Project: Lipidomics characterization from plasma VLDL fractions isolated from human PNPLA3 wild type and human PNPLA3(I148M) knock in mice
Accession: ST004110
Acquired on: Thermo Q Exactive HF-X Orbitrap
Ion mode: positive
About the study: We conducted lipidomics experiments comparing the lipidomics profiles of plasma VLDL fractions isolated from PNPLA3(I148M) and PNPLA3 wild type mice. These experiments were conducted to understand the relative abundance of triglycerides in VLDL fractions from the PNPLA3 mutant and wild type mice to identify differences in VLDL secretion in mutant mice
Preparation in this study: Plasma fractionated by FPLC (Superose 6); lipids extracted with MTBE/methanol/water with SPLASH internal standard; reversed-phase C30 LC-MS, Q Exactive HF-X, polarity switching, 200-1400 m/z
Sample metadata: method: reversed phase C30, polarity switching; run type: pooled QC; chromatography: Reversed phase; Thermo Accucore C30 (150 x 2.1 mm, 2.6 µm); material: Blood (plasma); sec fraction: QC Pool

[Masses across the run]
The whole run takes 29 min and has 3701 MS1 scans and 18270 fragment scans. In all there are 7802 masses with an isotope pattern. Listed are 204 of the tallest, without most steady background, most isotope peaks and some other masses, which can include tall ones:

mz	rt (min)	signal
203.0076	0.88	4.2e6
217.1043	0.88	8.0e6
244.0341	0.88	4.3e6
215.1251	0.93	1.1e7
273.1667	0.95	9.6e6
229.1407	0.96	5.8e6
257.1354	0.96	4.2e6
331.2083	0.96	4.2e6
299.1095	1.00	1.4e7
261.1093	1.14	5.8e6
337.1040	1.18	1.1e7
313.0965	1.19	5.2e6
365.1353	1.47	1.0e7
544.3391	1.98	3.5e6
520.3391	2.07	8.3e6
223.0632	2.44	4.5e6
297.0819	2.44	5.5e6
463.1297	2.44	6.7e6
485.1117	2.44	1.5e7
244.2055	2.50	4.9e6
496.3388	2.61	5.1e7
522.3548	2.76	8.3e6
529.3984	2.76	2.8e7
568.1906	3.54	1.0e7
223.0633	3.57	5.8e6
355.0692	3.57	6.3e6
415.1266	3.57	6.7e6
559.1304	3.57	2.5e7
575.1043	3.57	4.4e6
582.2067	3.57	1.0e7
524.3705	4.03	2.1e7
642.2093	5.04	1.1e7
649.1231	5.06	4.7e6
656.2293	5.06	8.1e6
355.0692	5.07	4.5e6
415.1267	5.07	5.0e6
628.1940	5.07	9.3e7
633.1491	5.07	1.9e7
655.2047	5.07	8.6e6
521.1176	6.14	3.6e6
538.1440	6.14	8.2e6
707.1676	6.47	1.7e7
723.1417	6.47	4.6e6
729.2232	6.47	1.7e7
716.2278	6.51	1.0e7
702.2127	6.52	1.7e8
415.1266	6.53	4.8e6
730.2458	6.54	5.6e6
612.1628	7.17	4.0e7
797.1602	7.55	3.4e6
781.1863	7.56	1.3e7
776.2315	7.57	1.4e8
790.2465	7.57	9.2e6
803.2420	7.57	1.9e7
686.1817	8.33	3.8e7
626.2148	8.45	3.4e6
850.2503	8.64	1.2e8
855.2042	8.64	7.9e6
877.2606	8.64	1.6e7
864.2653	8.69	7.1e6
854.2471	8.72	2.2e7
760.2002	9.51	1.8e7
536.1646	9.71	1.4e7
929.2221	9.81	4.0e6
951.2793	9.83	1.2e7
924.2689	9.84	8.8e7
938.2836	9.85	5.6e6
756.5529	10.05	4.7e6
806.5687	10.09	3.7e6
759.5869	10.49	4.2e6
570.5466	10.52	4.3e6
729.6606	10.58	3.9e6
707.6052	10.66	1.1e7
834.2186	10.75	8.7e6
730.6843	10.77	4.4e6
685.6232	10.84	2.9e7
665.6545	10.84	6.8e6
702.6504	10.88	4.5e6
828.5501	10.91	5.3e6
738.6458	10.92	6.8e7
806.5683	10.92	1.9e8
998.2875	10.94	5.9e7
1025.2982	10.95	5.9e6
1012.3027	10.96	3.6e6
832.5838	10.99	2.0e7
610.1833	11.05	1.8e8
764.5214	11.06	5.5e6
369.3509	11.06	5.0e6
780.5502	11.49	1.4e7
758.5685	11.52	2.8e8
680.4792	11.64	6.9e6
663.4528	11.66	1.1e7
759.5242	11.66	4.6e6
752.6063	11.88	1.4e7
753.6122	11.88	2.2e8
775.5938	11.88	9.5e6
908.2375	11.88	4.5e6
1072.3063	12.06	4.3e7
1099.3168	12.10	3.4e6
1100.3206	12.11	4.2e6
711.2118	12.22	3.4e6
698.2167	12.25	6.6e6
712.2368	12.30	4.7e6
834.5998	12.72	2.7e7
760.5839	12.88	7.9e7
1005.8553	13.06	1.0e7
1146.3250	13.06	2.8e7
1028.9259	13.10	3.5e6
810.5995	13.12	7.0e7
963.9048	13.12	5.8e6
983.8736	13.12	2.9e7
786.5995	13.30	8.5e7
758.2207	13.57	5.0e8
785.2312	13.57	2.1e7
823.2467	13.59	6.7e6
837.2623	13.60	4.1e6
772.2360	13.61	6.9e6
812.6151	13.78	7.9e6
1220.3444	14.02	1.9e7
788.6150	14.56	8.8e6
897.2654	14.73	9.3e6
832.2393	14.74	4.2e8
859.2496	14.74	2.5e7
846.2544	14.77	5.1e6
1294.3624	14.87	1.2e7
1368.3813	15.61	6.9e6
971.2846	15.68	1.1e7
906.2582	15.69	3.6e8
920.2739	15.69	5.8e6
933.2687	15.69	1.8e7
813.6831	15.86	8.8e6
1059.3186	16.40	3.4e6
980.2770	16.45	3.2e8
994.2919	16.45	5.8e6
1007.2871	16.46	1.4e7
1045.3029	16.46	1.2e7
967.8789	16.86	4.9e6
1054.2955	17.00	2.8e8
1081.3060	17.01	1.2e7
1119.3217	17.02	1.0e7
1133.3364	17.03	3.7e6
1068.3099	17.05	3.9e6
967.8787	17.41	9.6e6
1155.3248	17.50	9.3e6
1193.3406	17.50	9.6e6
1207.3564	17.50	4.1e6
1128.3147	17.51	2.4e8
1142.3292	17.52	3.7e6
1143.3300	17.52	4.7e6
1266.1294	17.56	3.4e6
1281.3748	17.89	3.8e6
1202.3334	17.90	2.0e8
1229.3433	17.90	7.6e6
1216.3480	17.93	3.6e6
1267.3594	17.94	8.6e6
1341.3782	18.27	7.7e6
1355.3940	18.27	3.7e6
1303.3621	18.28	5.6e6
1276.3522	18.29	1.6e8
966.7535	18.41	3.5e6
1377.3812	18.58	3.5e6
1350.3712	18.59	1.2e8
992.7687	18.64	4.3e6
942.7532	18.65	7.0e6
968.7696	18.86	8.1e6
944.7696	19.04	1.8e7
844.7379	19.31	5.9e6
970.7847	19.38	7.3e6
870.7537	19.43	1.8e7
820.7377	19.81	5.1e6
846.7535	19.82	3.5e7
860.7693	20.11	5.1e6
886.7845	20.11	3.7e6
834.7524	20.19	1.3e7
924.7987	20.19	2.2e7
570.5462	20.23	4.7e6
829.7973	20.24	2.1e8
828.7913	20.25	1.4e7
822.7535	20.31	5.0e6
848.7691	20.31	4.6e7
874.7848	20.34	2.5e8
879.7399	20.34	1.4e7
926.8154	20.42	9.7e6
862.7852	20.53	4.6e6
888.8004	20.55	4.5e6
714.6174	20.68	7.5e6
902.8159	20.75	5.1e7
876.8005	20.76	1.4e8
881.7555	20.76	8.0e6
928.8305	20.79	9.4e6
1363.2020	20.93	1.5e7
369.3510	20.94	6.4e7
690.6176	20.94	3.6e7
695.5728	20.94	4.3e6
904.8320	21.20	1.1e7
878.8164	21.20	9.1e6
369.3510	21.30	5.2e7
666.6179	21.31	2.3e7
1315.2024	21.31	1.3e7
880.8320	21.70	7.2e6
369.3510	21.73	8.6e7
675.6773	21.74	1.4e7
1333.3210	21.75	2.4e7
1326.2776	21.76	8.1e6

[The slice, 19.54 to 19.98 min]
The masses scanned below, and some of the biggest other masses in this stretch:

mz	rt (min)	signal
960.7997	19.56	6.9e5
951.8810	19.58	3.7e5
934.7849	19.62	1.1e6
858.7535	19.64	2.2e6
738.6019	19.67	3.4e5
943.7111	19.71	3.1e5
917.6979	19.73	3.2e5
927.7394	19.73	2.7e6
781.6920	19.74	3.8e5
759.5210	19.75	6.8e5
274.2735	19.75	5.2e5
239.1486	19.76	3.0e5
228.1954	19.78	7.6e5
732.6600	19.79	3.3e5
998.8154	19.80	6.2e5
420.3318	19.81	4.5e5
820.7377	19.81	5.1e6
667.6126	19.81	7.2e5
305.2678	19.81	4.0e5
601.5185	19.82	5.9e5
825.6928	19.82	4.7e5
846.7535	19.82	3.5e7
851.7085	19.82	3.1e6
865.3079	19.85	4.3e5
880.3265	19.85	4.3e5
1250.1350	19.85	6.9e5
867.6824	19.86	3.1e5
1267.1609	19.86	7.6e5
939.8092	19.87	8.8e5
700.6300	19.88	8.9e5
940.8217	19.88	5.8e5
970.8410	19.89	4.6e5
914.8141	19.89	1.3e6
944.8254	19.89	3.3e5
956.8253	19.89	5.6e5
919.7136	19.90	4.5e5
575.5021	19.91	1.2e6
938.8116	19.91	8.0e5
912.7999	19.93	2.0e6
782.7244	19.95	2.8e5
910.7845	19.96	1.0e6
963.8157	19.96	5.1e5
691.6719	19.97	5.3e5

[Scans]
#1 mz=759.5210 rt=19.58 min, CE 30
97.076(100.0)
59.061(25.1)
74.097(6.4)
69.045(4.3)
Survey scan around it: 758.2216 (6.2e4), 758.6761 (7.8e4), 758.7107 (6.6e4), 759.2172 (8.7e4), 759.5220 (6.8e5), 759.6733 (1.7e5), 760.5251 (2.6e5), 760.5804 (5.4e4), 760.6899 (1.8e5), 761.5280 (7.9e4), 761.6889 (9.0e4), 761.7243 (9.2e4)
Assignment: Formula candidates: C36H75N2O14+ 0.11. Small ions: 97.076 C5H9N2+, 74.097 C4H12N+.

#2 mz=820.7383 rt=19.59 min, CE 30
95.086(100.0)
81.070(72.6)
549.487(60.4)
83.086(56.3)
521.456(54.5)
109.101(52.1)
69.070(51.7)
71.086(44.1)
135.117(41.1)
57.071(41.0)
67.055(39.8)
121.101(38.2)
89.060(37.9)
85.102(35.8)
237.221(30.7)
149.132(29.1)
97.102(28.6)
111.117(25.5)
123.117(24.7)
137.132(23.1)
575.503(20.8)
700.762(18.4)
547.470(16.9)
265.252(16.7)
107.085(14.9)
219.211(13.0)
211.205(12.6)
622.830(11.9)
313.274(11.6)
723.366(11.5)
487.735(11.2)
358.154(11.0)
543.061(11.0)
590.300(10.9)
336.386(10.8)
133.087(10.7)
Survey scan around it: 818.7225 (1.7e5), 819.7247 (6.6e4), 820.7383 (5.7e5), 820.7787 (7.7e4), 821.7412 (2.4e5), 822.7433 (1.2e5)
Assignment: Level 3: TG 48:2 | C51H94O6 | [M+NH4]+.
Peaks: 57.071 C4H9+ | 67.055 C5H7+ | 69.070 C5H9+ | 71.086 C5H11+ | 81.070 C6H9+ | 83.086 C6H11+ | 85.102 C6H13+ | 95.086 C7H11+ | 97.102 C7H13+ | 107.085 C8H11+ | 109.101 C8H13+ | 111.117 C8H15+ | 121.101 C9H13+ | 123.117 C9H15+ | 135.117 C10H15+ | 137.132 C10H17+ | 149.132 C11H17+ | 211.205 C14H27O+ | 219.211 C16H27+ | 237.221 C16H29O+ | 313.274 C19H37O3+ | 521.456 C33H61O4+ | 549.487 C35H65O4+ | 575.503 C37H67O4+

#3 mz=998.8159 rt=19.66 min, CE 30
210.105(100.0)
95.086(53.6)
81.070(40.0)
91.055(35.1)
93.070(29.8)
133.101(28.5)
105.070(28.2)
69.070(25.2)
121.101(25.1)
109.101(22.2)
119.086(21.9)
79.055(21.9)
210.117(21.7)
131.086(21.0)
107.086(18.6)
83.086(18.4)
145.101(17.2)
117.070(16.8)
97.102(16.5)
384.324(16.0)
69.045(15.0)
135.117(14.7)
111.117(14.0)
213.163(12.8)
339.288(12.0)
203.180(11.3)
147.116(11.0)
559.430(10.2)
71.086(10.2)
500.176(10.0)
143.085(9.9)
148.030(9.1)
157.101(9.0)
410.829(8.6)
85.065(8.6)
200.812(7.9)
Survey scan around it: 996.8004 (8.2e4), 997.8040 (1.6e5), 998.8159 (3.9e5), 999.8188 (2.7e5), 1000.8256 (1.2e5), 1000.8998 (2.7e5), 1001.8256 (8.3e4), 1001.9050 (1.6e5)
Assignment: Best ion formula, uncertain: C65H108NO6+.
Peaks: 69.070 C5H9+ | 71.086 C5H11+ | 79.055 C6H7+ | 81.070 C6H9+ | 83.086 C6H11+ | 85.065 C5H9O+ | 91.055 C7H7+ | 93.070 C7H9+ | 95.086 C7H11+ | 97.102 C7H13+ | 105.070 C8H9+ | 107.086 C8H11+ | 109.101 C8H13+ | 111.117 C8H15+ | 117.070 C9H9+ | 119.086 C9H11+ | 121.101 C9H13+ | 131.086 C10H11+ | 133.101 C10H13+ | 135.117 C10H15+ | 143.085 C11H11+ | 145.101 C11H13+ | 147.116 C11H15+ | 157.101 C12H13+ | 203.180 C15H23+ | 210.105 C15H14O+• | 213.163 C16H21+

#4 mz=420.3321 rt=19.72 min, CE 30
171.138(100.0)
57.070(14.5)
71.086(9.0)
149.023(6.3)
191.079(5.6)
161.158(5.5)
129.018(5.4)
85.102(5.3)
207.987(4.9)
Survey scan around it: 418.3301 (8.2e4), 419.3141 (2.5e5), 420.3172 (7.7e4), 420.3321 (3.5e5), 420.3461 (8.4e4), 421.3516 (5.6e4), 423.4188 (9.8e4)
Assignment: [M+NH4]+ of C22H42O6; probably Triethylene glycol bis(2-ethylhexanoate), CCCCC(CC)C(=O)OCCOCCOCCOC(=O)C(CC)CCCC or a near isomer.
Candidates for C22H42O6 [M+NH4]+, with the chance of each: Triethylene glycol bis(2-ethylhexanoate), CCCCC(CC)C(=O)OCCOCCOCCOC(=O)C(CC)CCCC, p=0.37 | other, p=0.63
Peaks: 57.070 C4H9+ | 71.086 C5H11+ | 85.102 C6H13+ | 129.018 C5H5O4+ | 171.138 C10H19O2+

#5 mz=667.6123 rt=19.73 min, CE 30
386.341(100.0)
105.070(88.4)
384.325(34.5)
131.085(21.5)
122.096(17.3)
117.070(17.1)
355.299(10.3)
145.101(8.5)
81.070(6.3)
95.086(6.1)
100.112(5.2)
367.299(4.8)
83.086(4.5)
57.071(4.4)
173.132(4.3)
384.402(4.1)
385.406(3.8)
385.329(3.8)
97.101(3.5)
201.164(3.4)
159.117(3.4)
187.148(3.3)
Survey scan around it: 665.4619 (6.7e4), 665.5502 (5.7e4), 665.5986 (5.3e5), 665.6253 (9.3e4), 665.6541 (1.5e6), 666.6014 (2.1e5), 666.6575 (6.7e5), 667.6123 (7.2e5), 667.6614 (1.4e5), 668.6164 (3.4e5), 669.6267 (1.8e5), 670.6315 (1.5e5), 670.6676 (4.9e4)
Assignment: Small ions: 145.101 C11H13+, 131.085 C10H11+, 122.096 C8H12N+, 117.070 C9H9+, 105.070 C8H9+, 100.112 C6H14N+, 95.086 C7H11+, 81.070 C6H9+.

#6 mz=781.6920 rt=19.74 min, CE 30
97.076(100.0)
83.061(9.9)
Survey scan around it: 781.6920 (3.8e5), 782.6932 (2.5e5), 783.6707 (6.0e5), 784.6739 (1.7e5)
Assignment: Small ions: 97.076 C5H9N2+, 83.061 C4H7N2+.

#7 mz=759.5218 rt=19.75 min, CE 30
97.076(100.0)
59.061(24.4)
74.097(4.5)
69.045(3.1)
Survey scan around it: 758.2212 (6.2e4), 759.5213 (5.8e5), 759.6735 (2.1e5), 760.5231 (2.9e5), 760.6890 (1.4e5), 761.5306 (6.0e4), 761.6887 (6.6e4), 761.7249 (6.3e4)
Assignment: Formula candidates: C37H71N6O10+ 0.09; C47H72N2O4P+ 0.08. Small ions: 97.076 C5H9N2+.

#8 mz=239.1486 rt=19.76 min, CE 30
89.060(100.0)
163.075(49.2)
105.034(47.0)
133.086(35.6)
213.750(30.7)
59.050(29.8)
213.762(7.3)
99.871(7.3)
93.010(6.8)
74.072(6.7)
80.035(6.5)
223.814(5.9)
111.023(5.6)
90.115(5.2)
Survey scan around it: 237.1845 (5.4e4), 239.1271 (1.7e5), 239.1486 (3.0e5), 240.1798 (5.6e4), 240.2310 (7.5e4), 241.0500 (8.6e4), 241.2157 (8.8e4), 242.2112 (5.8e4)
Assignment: C10H23O6+; most likely C10H22O6 as [M+H]+. No structure assigned. Class: Organooxygen compounds.
Peaks: 59.050 C3H7O+ | 89.060 C4H9O2+ | 105.034 C7H5O+ | 133.086 C6H13O3+

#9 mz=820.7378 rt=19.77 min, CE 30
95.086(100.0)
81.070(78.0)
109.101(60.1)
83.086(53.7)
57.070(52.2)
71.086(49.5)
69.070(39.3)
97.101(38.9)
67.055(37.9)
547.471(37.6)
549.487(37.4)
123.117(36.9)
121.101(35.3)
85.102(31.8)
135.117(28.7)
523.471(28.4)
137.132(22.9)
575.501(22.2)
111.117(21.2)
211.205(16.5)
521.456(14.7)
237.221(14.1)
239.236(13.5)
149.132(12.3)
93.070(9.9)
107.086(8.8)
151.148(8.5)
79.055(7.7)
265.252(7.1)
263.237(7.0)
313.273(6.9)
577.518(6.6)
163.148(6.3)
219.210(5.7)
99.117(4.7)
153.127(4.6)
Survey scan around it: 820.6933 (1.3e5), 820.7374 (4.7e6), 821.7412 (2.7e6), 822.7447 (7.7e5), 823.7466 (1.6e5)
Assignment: [M+NH4]+ of TG 48:2, C51H94O6 (rule-based lipid annotation).
Peaks: 57.070 C4H9+ | 67.055 C5H7+ | 69.070 C5H9+ | 71.086 C5H11+ | 79.055 C6H7+ | 81.070 C6H9+ | 83.086 C6H11+ | 85.102 C6H13+ | 93.070 C7H9+ | 95.086 C7H11+ | 97.101 C7H13+ | 99.117 C7H15+ | 107.086 C8H11+ | 109.101 C8H13+ | 111.117 C8H15+ | 121.101 C9H13+ | 123.117 C9H15+ | 135.117 C10H15+ | 137.132 C10H17+ | 149.132 C11H17+ | 151.148 C11H19+ | 153.127 C10H17O+ | 163.148 C12H19+ | 211.205 C14H27O+ | 219.210 C16H27+ | 237.221 C16H29O+ | 239.236 C16H31O+ | 263.237 C18H31O+ | 265.252 C18H33O+ | 521.456 C33H61O4+ | 577.518 C37H69O4+

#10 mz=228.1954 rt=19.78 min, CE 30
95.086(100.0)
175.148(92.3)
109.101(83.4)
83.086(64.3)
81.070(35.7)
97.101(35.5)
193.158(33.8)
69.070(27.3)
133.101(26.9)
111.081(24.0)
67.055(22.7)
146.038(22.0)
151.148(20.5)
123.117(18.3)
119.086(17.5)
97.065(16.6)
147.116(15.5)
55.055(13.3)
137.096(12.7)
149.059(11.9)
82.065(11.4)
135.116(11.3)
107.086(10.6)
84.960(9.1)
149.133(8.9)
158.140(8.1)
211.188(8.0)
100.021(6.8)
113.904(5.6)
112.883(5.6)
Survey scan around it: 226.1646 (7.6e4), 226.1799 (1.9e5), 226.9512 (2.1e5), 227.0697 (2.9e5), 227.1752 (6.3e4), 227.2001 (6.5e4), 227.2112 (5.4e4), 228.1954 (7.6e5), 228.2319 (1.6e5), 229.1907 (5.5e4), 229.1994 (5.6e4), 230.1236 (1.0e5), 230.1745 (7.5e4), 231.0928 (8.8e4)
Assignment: The ion is C13H26NO2+. Class: Fatty Acyls.
Peaks: 55.055 C4H7+ | 67.055 C5H7+ | 69.070 C5H9+ | 81.070 C6H9+ | 82.065 C5H8N+ | 83.086 C6H11+ | 95.086 C7H11+ | 97.065 C6H9O+ | 97.101 C7H13+ | 107.086 C8H11+ | 109.101 C8H13+ | 111.081 C7H11O+ | 119.086 C9H11+ | 123.117 C9H15+ | 133.101 C10H13+ | 135.116 C10H15+ | 147.116 C11H15+ | 149.133 C11H17+ | 151.148 C11H19+ | 175.148 C13H19+ | 193.158 C13H21O+

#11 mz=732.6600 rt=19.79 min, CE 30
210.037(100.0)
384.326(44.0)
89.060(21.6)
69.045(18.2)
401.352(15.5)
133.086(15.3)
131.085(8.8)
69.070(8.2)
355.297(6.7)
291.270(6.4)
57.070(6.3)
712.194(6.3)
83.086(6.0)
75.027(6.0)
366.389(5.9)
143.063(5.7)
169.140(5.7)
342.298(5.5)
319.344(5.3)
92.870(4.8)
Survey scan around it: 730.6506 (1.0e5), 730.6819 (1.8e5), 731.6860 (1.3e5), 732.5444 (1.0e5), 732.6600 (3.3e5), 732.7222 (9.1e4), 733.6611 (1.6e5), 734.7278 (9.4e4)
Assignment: Small ions: 133.086 C6H13O3+, 131.085 C10H11+, 89.060 C4H9O2+, 83.086 C6H11+, 69.070 C5H9+, 69.045 C3H5N2+, 57.070 C4H9+. Often a marker: 133.086 (polyethylene glycol unit), 89.060 (polyethylene glycol unit); isomers are possible.

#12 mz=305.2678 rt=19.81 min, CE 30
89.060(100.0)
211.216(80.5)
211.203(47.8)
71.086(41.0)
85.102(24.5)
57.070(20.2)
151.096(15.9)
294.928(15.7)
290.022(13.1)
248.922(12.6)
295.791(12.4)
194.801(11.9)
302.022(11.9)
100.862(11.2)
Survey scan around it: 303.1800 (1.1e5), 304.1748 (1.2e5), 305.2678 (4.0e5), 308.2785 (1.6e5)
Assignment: C17H37O4+; most likely C17H36O4 as [M+H]+. No structure assigned.

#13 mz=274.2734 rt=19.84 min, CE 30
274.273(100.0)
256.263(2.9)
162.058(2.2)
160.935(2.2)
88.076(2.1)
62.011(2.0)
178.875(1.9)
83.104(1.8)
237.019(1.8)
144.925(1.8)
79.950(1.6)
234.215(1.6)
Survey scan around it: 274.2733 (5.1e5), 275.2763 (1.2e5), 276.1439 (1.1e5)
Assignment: Best ion formula, uncertain: C16H36NO2+.

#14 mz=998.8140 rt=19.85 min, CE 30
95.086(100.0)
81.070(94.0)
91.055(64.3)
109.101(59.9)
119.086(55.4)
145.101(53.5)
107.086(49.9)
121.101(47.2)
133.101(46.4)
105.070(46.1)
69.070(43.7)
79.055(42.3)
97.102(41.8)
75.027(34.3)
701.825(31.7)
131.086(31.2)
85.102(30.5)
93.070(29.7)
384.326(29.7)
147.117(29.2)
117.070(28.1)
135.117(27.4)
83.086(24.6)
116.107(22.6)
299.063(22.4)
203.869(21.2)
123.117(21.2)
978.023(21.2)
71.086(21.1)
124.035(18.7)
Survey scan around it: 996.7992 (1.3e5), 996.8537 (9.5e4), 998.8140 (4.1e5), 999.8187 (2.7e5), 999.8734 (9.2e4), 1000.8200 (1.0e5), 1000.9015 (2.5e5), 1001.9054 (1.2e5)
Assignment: The ion is C65H108NO6+. Class: Glycerolipids. A better scan would help confirm this.
Peaks: 69.070 C5H9+ | 71.086 C5H11+ | 79.055 C6H7+ | 81.070 C6H9+ | 83.086 C6H11+ | 85.102 C6H13+ | 91.055 C7H7+ | 93.070 C7H9+ | 95.086 C7H11+ | 97.102 C7H13+ | 105.070 C8H9+ | 107.086 C8H11+ | 109.101 C8H13+ | 117.070 C9H9+ | 119.086 C9H11+ | 121.101 C9H13+ | 123.117 C9H15+ | 131.086 C10H11+ | 133.101 C10H13+ | 135.117 C10H15+ | 145.101 C11H13+ | 147.117 C11H15+ | 384.326 C26H42NO+

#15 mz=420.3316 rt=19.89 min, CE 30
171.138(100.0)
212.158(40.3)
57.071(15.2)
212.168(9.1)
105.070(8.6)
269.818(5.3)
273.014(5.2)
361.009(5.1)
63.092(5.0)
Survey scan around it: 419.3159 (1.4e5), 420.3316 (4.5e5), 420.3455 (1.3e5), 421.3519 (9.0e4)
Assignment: [M+NH4]+ of C22H42O6; a weak lead is Triethylene glycol bis(2-ethylhexanoate), CCCCC(CC)C(=O)OCCOCCOCCOC(=O)C(CC)CCCC or something close to it. A better scan would help confirm this.
Candidates for C22H42O6 [M+NH4]+, with the chance of each: Triethylene glycol bis(2-ethylhexanoate), CCCCC(CC)C(=O)OCCOCCOCCOC(=O)C(CC)CCCC, p=0.41 | 2-[2-(2-octanoyloxyethoxy)ethoxy]ethyl octanoate, CCCCCCCC(=O)OCCOCCOCCOC(=O)CCCCCCC, p=0.03 | CCCC(CCC)C(=O)OCCOCCOCCOC(=O)C(CCC)CCC (in silico), p=0.03 | other, p=0.53
Peaks: 57.071 C4H9+ | 105.070 C8H9+ | 171.138 C10H19O2+

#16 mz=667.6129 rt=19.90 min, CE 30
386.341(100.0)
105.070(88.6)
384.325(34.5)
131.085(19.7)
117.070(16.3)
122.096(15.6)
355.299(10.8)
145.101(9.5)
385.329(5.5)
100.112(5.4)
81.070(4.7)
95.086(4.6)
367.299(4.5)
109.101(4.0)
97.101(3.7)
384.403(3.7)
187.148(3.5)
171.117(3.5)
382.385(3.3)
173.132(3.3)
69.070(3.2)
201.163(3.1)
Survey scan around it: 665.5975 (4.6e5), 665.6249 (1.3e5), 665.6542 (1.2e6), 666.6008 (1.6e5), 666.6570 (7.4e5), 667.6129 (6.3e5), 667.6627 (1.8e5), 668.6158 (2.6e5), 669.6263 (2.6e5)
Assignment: Small ions: 145.101 C11H13+, 131.085 C10H11+, 122.096 C8H12N+, 117.070 C9H9+, 105.070 C8H9+, 100.112 C6H14N+.

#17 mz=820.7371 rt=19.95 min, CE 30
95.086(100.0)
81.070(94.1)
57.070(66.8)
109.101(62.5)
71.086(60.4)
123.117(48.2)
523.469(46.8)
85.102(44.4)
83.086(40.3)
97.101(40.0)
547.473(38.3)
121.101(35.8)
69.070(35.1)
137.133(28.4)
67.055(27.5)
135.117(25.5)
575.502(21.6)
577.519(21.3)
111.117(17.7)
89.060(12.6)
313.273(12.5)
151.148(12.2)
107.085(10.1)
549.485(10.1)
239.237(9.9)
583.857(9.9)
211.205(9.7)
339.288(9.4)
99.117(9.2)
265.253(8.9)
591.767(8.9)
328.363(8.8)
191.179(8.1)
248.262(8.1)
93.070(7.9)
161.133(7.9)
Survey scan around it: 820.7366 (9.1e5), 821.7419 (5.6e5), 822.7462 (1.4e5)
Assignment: [M+NH4]+ of TG 48:2, C51H94O6 (rule-based lipid annotation).
Peaks: 57.070 C4H9+ | 67.055 C5H7+ | 69.070 C5H9+ | 71.086 C5H11+ | 81.070 C6H9+ | 83.086 C6H11+ | 85.102 C6H13+ | 93.070 C7H9+ | 95.086 C7H11+ | 97.101 C7H13+ | 99.117 C7H15+ | 107.085 C8H11+ | 109.101 C8H13+ | 111.117 C8H15+ | 121.101 C9H13+ | 123.117 C9H15+ | 135.117 C10H15+ | 137.133 C10H17+ | 151.148 C11H19+ | 161.133 C12H17+ | 191.179 C14H23+ | 211.205 C14H27O+ | 239.237 C16H31O+ | 265.253 C18H33O+ | 313.273 C19H37O3+ | 547.473 C35H63O4+ | 577.519 C37H69O4+

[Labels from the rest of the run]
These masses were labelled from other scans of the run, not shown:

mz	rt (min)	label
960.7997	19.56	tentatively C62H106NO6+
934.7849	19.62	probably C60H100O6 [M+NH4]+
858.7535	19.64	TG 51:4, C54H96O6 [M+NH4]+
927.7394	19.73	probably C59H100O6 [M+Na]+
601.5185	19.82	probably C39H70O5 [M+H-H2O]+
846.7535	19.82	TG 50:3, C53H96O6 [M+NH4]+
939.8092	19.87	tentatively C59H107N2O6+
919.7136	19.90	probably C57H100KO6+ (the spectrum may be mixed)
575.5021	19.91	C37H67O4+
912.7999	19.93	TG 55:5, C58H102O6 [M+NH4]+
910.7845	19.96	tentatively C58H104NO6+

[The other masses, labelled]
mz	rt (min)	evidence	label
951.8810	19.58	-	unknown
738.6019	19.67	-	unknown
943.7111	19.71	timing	probably [M+K]+ of the molecule that gives 927.7394 (C59H100O6)
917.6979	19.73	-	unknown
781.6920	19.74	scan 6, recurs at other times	unknown (perhaps background, or a peak's tail)
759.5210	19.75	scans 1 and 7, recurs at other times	unknown (perhaps background, or a peak's tail)
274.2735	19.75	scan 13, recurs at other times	tentatively C16H36NO2+ (perhaps background, or a peak's tail)
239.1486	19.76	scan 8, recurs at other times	probably C10H22O6 [M+H]+ (perhaps background, or a peak's tail)
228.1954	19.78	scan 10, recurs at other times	C13H26NO2+ (perhaps background, or a peak's tail)
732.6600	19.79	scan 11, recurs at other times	unknown (perhaps background, or a peak's tail)
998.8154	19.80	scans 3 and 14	tentatively C65H108NO6+
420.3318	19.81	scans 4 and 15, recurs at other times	likely Triethylene glycol bis(2-ethylhexanoate) or an isomer, C22H42O6 [M+NH4]+, usually a lab contaminant (perhaps background, or a peak's tail)
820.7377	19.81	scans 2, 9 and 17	TG 48:2, C51H94O6 [M+NH4]+
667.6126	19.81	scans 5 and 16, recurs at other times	unknown (perhaps background, or a peak's tail)
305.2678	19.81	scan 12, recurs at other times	probably C17H36O4 [M+H]+ (perhaps background, or a peak's tail)
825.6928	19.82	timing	probably [M+Na]+ of the molecule that gives 820.7377 (TG 48:2)
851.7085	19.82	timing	probably [M+Na]+ of the molecule that gives 846.7535 (TG 50:3)
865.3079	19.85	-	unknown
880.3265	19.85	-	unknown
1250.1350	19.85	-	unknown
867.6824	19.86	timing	probably [M+K]+ of the molecule that gives 846.7535 (TG 50:3)
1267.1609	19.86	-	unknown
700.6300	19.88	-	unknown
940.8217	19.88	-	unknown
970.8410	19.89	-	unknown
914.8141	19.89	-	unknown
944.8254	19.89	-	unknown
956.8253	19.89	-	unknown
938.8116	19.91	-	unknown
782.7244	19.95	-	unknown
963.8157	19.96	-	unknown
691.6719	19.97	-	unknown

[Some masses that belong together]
- At 19.73 min, 2 masses probably come from one molecule, C59H100O6: 927.7394 [M+Na]+ and 943.7111 [M+K]+.
- At 19.81 min, 2 masses probably come from one molecule, TG 48:2 (C51H94O6): 820.7377 [M+NH4]+ and 825.6928 [M+Na]+.
- At 19.82 min, 3 masses probably come from one molecule, TG 50:3 (C53H96O6): 846.7535 [M+NH4]+, 851.7085 [M+Na]+ and 867.6824 [M+K]+.